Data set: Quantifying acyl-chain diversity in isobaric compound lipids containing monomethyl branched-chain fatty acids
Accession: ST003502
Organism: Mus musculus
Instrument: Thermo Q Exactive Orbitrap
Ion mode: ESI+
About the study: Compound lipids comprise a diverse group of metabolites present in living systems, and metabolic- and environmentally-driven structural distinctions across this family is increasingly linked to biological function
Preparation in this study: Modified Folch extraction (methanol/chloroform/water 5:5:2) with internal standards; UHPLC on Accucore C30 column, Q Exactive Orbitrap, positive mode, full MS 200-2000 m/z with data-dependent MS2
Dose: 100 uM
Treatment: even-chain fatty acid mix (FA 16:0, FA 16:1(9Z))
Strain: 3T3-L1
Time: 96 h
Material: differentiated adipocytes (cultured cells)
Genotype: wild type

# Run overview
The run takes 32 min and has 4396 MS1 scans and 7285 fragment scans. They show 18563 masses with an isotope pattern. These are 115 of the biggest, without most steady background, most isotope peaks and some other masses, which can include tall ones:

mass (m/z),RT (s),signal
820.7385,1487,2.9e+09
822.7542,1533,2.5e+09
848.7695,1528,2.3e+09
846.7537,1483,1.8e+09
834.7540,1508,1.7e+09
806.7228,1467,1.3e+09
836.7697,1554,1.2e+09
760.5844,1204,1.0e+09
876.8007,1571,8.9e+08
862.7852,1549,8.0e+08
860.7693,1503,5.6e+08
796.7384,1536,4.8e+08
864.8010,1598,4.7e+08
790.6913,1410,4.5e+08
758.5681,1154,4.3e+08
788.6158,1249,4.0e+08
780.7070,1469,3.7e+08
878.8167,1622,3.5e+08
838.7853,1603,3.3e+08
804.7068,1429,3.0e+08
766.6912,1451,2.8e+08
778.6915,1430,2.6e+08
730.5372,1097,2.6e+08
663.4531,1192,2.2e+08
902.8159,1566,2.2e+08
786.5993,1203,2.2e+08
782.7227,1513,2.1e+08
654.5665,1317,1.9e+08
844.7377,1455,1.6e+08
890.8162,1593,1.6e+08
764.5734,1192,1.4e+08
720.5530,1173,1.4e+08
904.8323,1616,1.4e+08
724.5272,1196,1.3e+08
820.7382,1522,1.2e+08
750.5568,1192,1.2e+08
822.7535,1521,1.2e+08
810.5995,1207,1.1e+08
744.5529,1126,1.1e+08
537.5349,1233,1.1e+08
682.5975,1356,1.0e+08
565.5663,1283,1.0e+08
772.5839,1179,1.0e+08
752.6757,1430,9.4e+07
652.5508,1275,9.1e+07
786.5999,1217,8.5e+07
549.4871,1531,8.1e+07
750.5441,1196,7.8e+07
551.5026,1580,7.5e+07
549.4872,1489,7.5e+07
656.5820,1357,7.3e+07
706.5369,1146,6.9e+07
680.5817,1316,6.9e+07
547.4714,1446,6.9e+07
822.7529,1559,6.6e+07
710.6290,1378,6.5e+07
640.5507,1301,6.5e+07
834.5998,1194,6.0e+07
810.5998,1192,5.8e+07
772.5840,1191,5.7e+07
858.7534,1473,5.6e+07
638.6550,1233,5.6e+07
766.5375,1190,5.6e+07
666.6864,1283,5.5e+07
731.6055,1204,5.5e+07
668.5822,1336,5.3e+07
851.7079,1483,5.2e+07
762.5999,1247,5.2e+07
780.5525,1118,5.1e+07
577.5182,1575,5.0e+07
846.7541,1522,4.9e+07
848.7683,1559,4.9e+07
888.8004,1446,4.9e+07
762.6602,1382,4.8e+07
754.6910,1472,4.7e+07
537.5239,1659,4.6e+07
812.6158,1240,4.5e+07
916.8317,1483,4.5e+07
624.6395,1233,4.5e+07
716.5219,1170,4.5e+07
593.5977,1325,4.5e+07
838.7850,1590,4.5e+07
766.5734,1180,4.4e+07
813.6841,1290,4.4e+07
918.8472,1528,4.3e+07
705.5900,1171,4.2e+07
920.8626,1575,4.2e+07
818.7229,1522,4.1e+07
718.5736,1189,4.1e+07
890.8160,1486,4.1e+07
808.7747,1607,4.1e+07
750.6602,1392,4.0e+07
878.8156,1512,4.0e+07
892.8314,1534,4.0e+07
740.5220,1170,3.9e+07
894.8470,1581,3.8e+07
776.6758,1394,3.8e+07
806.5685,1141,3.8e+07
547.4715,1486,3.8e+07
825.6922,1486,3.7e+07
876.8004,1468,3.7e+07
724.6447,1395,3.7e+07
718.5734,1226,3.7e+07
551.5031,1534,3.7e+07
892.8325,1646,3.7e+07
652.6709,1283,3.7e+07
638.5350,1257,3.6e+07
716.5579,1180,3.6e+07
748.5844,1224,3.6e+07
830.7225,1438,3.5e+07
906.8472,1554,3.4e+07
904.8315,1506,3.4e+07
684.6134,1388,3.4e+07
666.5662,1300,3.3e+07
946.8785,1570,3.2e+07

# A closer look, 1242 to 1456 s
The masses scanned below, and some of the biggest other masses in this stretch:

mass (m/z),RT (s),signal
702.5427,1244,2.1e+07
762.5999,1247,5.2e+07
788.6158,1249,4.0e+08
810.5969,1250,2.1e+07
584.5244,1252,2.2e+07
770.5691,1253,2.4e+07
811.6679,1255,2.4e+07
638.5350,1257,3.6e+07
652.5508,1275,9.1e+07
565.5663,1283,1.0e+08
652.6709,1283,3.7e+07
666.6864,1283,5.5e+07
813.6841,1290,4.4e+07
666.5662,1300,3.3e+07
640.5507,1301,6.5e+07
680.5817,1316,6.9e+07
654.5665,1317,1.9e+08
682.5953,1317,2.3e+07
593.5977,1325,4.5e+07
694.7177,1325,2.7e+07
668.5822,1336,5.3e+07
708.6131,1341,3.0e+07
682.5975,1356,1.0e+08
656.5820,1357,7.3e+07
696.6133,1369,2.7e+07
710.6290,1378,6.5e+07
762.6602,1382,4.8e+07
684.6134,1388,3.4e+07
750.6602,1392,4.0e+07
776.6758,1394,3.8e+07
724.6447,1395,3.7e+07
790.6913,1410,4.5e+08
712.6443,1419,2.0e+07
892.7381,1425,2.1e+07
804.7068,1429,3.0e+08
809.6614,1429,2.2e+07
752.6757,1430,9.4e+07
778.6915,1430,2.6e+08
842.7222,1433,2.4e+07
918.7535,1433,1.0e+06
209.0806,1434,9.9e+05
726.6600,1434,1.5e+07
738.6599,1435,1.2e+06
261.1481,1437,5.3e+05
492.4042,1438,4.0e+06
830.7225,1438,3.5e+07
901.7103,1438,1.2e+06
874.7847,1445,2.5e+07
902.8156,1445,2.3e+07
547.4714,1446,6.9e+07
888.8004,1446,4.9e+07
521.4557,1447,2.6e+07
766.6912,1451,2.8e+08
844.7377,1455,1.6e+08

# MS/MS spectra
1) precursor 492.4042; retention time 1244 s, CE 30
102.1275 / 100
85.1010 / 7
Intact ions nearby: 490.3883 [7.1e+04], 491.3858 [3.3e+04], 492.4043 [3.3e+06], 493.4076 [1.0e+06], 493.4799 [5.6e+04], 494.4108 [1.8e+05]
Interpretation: Ion formula probably C30H54NO4+.
Peak formulas, by exact mass:
m/z 85.1010 C6H13+

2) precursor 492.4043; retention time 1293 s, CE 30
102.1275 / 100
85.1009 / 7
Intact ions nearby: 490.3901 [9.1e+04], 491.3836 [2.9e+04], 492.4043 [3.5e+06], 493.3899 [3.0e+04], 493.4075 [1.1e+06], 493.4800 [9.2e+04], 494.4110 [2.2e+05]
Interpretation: Ion formula probably C30H54NO4+.
Peak formulas, by exact mass:
m/z 85.1009 C6H13+

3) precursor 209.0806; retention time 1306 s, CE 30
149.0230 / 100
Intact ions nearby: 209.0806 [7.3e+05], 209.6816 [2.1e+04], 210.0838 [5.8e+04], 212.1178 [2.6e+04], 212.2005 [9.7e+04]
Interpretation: Likely formula C11H12O4 ([M+H]+, ion C11H13O4+). Likely class: Benzene and substituted derivatives.
Structure candidates for C11H12O4 [M+H]+, most likely first:
0.27 2-propoxycarbonylbenzoic acid, CCCOC(=O)c1ccccc1C(=O)O
0.73 not listed
Peak formulas, by exact mass:
m/z 149.0230 C8H5O3+ (loss of C3H8O)

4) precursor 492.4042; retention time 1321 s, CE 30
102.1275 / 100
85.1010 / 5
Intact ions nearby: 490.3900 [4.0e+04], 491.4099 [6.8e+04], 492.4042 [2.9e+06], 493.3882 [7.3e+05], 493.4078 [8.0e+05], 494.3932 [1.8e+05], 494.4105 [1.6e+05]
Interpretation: Ion formula probably C30H54NO4+.
Peak formulas, by exact mass:
m/z 85.1010 C6H13+

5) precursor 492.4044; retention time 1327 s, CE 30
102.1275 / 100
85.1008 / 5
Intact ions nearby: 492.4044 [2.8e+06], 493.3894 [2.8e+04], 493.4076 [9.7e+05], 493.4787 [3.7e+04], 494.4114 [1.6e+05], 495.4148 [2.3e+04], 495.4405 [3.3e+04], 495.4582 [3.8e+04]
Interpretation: Ion formula probably C30H54NO4+.
Peak formulas, by exact mass:
m/z 85.1008 C6H13+

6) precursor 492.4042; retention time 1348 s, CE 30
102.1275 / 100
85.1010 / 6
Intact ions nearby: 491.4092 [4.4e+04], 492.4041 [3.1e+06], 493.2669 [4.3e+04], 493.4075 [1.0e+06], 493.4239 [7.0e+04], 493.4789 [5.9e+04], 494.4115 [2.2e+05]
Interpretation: Ion formula probably C30H54NO4+.
Peak formulas, by exact mass:
m/z 85.1010 C6H13+

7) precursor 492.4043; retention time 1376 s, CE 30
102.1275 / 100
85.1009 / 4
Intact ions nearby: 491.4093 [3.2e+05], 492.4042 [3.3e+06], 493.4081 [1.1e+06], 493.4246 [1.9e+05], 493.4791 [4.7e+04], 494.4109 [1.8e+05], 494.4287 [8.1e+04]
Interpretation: Ion formula probably C30H54NO4+.
Peak formulas, by exact mass:
m/z 85.1009 C6H13+

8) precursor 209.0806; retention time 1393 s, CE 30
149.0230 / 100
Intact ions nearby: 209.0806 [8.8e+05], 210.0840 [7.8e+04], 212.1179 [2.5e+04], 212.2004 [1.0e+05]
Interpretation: Likely formula C11H12O4 ([M+H]+, ion C11H13O4+). Likely class: Benzene and substituted derivatives.
Structure candidates for C11H12O4 [M+H]+, most likely first:
0.27 2-propoxycarbonylbenzoic acid, CCCOC(=O)c1ccccc1C(=O)O
0.73 not listed
Peak formulas, by exact mass:
m/z 149.0230 C8H5O3+ (loss of C3H8O)

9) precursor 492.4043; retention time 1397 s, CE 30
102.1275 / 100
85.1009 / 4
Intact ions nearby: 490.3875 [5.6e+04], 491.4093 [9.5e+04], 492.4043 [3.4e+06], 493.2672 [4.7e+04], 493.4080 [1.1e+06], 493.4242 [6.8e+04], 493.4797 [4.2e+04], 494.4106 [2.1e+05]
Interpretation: Ion formula probably C30H54NO4+.
Peak formulas, by exact mass:
m/z 85.1009 C6H13+

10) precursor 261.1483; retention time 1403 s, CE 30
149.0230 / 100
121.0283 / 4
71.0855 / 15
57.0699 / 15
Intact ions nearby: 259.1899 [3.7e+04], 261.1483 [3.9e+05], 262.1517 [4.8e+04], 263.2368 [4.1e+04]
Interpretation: Composition C16H21O3+; not identified further. Likely class: Benzene and substituted derivatives.
Peak formulas, by exact mass:
m/z 149.0230 C8H5O3+
m/z 71.0855 C5H11+
m/z 57.0699 C4H9+

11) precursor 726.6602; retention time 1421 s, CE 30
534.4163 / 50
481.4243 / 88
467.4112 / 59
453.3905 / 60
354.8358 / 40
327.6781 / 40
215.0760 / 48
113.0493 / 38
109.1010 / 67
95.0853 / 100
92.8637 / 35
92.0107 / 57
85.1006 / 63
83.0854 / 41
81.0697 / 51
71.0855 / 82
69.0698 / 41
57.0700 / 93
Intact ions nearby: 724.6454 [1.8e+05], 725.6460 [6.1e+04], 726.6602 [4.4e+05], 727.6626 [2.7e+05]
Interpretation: Ion formula probably C44H88NO6+.
Peak formulas, by exact mass:
m/z 481.4243 C30H57O4+
m/z 109.1010 C8H13+
m/z 95.0853 C7H11+
m/z 85.1006 C6H13+
m/z 83.0854 C6H11+
m/z 81.0697 C6H9+
m/z 71.0855 C5H11+
m/z 69.0698 C5H9+
m/z 57.0700 C4H9+

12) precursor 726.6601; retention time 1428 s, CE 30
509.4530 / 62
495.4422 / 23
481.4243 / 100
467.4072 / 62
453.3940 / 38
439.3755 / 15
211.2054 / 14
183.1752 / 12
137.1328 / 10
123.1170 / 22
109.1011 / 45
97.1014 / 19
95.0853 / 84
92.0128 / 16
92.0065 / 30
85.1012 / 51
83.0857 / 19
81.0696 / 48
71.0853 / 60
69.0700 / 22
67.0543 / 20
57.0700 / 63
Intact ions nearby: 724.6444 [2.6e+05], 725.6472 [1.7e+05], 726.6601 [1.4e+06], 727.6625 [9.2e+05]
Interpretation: [M+NH4]+ of TG 41:0, C44H84O6 (rule-based lipid annotation).
Peak formulas, by exact mass:
m/z 481.4243 C30H57O4+
m/z 467.4072 C29H55O4+
m/z 453.3940 C28H53O4+
m/z 439.3755 C27H51O4+
m/z 211.2054 C14H27O+
m/z 137.1328 C10H17+
m/z 123.1170 C9H15+
m/z 109.1011 C8H13+
m/z 97.1014 C7H13+
m/z 95.0853 C7H11+
m/z 85.1012 C6H13+
m/z 83.0857 C6H11+
m/z 81.0696 C6H9+
m/z 71.0853 C5H11+
m/z 69.0700 C5H9+
m/z 67.0543 C5H7+
m/z 57.0700 C4H9+

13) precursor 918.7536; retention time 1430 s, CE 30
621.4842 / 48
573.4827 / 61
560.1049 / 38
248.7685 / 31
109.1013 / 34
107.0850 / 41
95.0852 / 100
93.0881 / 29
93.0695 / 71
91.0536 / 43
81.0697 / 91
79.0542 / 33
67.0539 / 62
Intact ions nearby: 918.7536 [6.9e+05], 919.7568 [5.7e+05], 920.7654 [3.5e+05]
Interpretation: Likely formula C59H96O6 ([M+NH4]+, ion C59H100NO6+). Likely class: Glycerolipids.
Peak formulas, by exact mass:
m/z 621.4842 C41H65O4+
m/z 109.1013 C8H13+
m/z 107.0850 C8H11+
m/z 95.0852 C7H11+
m/z 93.0695 C7H9+
m/z 91.0536 C7H7+
m/z 81.0697 C6H9+
m/z 79.0542 C6H7+
m/z 67.0539 C5H7+

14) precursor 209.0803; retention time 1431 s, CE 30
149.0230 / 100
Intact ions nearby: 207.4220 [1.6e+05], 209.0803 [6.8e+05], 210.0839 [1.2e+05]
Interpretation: Likely formula C11H12O4 ([M+H]+, ion C11H13O4+). Likely class: Benzene and substituted derivatives.
Structure candidates for C11H12O4 [M+H]+, most likely first:
0.27 2-propoxycarbonylbenzoic acid, CCCOC(=O)c1ccccc1C(=O)O
0.73 not listed
Peak formulas, by exact mass:
m/z 149.0230 C8H5O3+ (loss of C3H8O)

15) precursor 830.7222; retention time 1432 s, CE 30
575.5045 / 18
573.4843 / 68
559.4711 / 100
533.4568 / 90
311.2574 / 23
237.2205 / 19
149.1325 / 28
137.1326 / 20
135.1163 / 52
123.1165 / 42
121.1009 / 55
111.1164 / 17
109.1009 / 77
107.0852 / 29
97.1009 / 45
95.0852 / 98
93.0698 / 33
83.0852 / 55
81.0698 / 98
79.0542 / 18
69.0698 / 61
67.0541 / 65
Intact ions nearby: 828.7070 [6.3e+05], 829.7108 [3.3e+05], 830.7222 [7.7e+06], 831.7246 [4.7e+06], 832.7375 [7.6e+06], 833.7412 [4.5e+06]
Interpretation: triacylglycerol; TG 49:4; C52H92O6; [M+NH4]+.
Peak formulas, by exact mass:
m/z 573.4843 C37H65O4+
m/z 559.4711 C36H63O4+
m/z 533.4568 C34H61O4+
m/z 311.2574 C19H35O3+
m/z 237.2205 C16H29O+
m/z 149.1325 C11H17+
m/z 137.1326 C10H17+
m/z 135.1163 C10H15+
m/z 123.1165 C9H15+
m/z 121.1009 C9H13+
m/z 111.1164 C8H15+
m/z 109.1009 C8H13+
m/z 107.0852 C8H11+
m/z 97.1009 C7H13+
m/z 95.0852 C7H11+
m/z 93.0698 C7H9+
m/z 83.0852 C6H11+
m/z 81.0698 C6H9+
m/z 79.0542 C6H7+
m/z 69.0698 C5H9+
m/z 67.0541 C5H7+

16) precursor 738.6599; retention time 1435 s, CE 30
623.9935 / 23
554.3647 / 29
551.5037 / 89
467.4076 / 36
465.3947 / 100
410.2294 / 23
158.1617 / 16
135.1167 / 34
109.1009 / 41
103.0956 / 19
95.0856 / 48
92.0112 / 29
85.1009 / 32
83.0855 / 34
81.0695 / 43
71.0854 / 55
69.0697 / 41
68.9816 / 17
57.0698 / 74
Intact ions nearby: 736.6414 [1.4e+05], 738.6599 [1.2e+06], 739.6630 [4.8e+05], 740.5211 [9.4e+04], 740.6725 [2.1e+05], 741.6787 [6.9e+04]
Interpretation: [M+NH4]+ of TG 42:1, C45H84O6 (rule-based lipid annotation). Only the total of carbons and double bonds is known.
Peak formulas, by exact mass:
m/z 551.5037 C35H67O4+
m/z 467.4076 C29H55O4+
m/z 135.1167 C10H15+
m/z 109.1009 C8H13+
m/z 95.0856 C7H11+
m/z 85.1009 C6H13+
m/z 83.0855 C6H11+
m/z 81.0695 C6H9+
m/z 71.0854 C5H11+
m/z 69.0697 C5H9+
m/z 57.0698 C4H9+

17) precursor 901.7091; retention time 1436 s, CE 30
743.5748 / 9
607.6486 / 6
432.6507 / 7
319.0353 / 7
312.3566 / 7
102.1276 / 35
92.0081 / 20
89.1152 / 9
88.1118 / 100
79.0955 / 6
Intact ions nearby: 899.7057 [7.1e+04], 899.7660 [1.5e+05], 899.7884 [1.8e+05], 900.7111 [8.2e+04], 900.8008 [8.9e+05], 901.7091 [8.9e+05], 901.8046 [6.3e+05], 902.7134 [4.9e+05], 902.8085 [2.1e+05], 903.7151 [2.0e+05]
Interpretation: Small ions: 102.1276 C6H16N+, 88.1118 C5H14N+.

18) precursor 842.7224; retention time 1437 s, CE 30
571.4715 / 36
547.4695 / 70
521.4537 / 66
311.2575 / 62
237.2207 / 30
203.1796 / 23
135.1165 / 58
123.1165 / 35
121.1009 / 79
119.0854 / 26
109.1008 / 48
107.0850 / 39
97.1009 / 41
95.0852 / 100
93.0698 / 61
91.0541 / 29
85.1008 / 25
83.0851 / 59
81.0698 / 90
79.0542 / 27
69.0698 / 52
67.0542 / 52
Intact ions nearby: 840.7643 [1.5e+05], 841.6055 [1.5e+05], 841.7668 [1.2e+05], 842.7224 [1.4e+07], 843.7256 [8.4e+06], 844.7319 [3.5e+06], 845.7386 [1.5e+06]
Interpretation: Level 3: TG 50:5 | C53H92O6 | [M+NH4]+.
Peak formulas, by exact mass:
m/z 571.4715 C37H63O4+
m/z 547.4695 C35H63O4+
m/z 521.4537 C33H61O4+
m/z 311.2575 C19H35O3+
m/z 237.2207 C16H29O+
m/z 203.1796 C15H23+
m/z 135.1165 C10H15+
m/z 123.1165 C9H15+
m/z 121.1009 C9H13+
m/z 119.0854 C9H11+
m/z 109.1008 C8H13+
m/z 107.0850 C8H11+
m/z 97.1009 C7H13+
m/z 95.0852 C7H11+
m/z 93.0698 C7H9+
m/z 91.0541 C7H7+
m/z 85.1008 C6H13+
m/z 83.0851 C6H11+
m/z 81.0698 C6H9+
m/z 79.0542 C6H7+
m/z 69.0698 C5H9+
m/z 67.0542 C5H7+

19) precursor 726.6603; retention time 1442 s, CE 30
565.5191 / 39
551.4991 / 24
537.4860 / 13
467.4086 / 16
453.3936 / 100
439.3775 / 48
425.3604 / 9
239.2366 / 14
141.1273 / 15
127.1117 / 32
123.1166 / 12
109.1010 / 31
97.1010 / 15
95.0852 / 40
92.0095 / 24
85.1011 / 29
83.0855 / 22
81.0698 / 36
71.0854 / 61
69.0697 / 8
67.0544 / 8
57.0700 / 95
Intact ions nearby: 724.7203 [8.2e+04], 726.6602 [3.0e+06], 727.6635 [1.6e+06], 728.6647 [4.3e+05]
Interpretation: Lipid: TG 41:0 (C44H84O6, [M+NH4]+).
Peak formulas, by exact mass:
m/z 565.5191 C36H69O4+
m/z 537.4860 C34H65O4+
m/z 467.4086 C29H55O4+
m/z 453.3936 C28H53O4+
m/z 439.3775 C27H51O4+
m/z 425.3604 C26H49O4+
m/z 239.2366 C16H31O+
m/z 141.1273 C9H17O+
m/z 127.1117 C8H15O+
m/z 123.1166 C9H15+
m/z 109.1010 C8H13+
m/z 97.1010 C7H13+
m/z 95.0852 C7H11+
m/z 85.1011 C6H13+
m/z 83.0855 C6H11+
m/z 81.0698 C6H9+
m/z 71.0854 C5H11+
m/z 69.0697 C5H9+
m/z 67.0544 C5H7+
m/z 57.0700 C4H9+

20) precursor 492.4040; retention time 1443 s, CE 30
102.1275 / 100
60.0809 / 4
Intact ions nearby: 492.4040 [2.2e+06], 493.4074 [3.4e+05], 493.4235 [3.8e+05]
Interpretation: Ion formula probably C30H54NO4+.

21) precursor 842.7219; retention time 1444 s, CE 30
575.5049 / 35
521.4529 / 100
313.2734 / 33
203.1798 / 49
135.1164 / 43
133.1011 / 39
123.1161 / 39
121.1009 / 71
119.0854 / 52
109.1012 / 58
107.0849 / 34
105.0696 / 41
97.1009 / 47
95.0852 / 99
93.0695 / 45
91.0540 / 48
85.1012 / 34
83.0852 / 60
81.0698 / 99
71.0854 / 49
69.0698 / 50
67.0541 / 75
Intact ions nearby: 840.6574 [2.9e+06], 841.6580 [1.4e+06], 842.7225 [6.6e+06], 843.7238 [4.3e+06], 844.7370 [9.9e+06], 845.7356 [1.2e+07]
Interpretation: Composition C53H96NO6+; not identified further. Likely class: Glycerolipids.
Peak formulas, by exact mass:
m/z 313.2734 C19H37O3+
m/z 203.1798 C15H23+
m/z 135.1164 C10H15+
m/z 133.1011 C10H13+
m/z 123.1161 C9H15+
m/z 121.1009 C9H13+
m/z 119.0854 C9H11+
m/z 109.1012 C8H13+
m/z 107.0849 C8H11+
m/z 105.0696 C8H9+
m/z 97.1009 C7H13+
m/z 95.0852 C7H11+
m/z 93.0695 C7H9+
m/z 91.0540 C7H7+
m/z 85.1012 C6H13+
m/z 83.0852 C6H11+
m/z 81.0698 C6H9+
m/z 71.0854 C5H11+
m/z 69.0698 C5H9+
m/z 67.0541 C5H7+

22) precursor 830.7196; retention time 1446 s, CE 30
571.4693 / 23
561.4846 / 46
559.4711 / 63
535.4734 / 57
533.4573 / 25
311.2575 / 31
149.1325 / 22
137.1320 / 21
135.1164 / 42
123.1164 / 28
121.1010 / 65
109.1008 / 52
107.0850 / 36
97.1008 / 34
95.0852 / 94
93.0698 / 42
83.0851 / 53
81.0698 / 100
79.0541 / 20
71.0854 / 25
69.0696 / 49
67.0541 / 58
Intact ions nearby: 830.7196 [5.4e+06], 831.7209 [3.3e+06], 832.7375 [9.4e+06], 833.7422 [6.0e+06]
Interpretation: Lipid: TG 49:4 (C52H92O6, [M+NH4]+). Sum composition; the individual chains are not resolved.
Peak formulas, by exact mass:
m/z 571.4693 C37H63O4+
m/z 561.4846 C36H65O4+
m/z 559.4711 C36H63O4+
m/z 311.2575 C19H35O3+
m/z 149.1325 C11H17+
m/z 137.1320 C10H17+
m/z 135.1164 C10H15+
m/z 123.1164 C9H15+
m/z 121.1010 C9H13+
m/z 109.1008 C8H13+
m/z 107.0850 C8H11+
m/z 97.1008 C7H13+
m/z 95.0852 C7H11+
m/z 93.0698 C7H9+
m/z 83.0851 C6H11+
m/z 81.0698 C6H9+
m/z 79.0541 C6H7+
m/z 71.0854 C5H11+
m/z 69.0696 C5H9+
m/z 67.0541 C5H7+

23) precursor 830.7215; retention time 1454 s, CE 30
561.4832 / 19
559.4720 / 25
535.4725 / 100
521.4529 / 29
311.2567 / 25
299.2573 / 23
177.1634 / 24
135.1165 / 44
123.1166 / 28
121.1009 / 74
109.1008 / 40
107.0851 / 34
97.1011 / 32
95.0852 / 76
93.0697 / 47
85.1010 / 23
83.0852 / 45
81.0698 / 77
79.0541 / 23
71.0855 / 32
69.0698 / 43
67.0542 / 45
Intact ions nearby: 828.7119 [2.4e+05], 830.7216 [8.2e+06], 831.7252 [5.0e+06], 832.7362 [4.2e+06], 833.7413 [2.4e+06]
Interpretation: [M+NH4]+ of TG 49:4, C52H92O6 (rule-based lipid annotation). Sum composition; the individual chains are not resolved.
Peak formulas, by exact mass:
m/z 559.4720 C36H63O4+
m/z 535.4725 C34H63O4+
m/z 311.2567 C19H35O3+
m/z 299.2573 C18H35O3+
m/z 177.1634 C13H21+
m/z 135.1165 C10H15+
m/z 123.1166 C9H15+
m/z 121.1009 C9H13+
m/z 109.1008 C8H13+
m/z 107.0851 C8H11+
m/z 97.1011 C7H13+
m/z 95.0852 C7H11+
m/z 93.0697 C7H9+
m/z 85.1010 C6H13+
m/z 83.0852 C6H11+
m/z 81.0698 C6H9+
m/z 79.0541 C6H7+
m/z 71.0855 C5H11+
m/z 69.0698 C5H9+
m/z 67.0542 C5H7+

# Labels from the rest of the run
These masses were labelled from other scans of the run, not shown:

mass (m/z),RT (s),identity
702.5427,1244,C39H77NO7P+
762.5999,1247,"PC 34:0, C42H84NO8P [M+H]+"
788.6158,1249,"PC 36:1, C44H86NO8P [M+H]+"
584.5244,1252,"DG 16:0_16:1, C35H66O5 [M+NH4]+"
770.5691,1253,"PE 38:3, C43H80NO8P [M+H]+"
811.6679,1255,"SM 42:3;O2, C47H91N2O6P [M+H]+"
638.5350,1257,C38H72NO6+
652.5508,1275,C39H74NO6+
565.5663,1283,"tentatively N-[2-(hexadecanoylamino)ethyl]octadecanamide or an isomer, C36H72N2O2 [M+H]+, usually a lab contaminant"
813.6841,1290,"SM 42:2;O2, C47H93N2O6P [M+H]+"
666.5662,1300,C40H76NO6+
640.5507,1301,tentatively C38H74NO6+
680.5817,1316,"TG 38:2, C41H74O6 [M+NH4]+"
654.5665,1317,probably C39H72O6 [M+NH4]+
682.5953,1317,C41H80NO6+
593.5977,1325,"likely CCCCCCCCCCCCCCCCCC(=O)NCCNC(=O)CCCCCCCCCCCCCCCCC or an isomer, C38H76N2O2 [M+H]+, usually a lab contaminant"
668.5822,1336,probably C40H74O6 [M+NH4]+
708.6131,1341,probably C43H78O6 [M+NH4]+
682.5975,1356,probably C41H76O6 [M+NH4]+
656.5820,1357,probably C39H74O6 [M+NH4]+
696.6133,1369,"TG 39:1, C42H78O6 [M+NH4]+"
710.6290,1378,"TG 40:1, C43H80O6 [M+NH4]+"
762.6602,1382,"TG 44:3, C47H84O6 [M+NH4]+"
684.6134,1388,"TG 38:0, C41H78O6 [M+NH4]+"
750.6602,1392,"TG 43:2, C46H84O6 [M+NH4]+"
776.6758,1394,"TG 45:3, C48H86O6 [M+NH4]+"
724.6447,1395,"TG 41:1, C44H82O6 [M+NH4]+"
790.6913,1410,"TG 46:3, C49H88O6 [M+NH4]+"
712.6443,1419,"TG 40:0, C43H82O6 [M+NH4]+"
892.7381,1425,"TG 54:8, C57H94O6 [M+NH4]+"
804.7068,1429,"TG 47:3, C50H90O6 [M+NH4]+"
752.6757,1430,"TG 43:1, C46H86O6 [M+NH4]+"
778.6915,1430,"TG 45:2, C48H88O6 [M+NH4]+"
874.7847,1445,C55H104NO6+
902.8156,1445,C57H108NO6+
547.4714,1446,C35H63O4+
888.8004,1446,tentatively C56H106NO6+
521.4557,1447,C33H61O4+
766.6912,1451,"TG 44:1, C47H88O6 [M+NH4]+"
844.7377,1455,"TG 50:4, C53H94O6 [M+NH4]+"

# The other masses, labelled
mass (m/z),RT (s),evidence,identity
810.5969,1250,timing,probably [M+Na]+ of the molecule that gives 788.6158 (PC 36:1)
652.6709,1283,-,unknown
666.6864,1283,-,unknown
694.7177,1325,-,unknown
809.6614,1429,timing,probably [M+Na]+ of the molecule that gives 804.7068 (TG 47:3)
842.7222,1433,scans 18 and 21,"TG 50:5, C53H92O6 [M+NH4]+"
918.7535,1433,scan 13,probably C59H96O6 [M+NH4]+
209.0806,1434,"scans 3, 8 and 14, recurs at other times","probably C11H12O4 [M+H]+ (perhaps background, or a peak's tail)"
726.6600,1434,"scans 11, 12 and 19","TG 41:0, C44H84O6 [M+NH4]+"
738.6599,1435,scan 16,"TG 42:1, C45H84O6 [M+NH4]+"
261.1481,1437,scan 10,C16H21O3+
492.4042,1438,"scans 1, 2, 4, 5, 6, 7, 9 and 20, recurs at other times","tentatively C30H54NO4+ (perhaps background, or a peak's tail)"
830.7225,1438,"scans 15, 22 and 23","TG 49:4, C52H92O6 [M+NH4]+"
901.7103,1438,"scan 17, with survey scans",probably an isotope peak of 899.7089

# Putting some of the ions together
- At 1249 s, 2 masses probably come from one molecule, PC 36:1 (C44H86NO8P): 788.6158 [M+H]+ and 810.5969 [M+Na]+.
- At 1429 s, 2 masses probably come from one molecule, TG 47:3 (C50H90O6): 804.7068 [M+NH4]+ and 809.6614 [M+Na]+.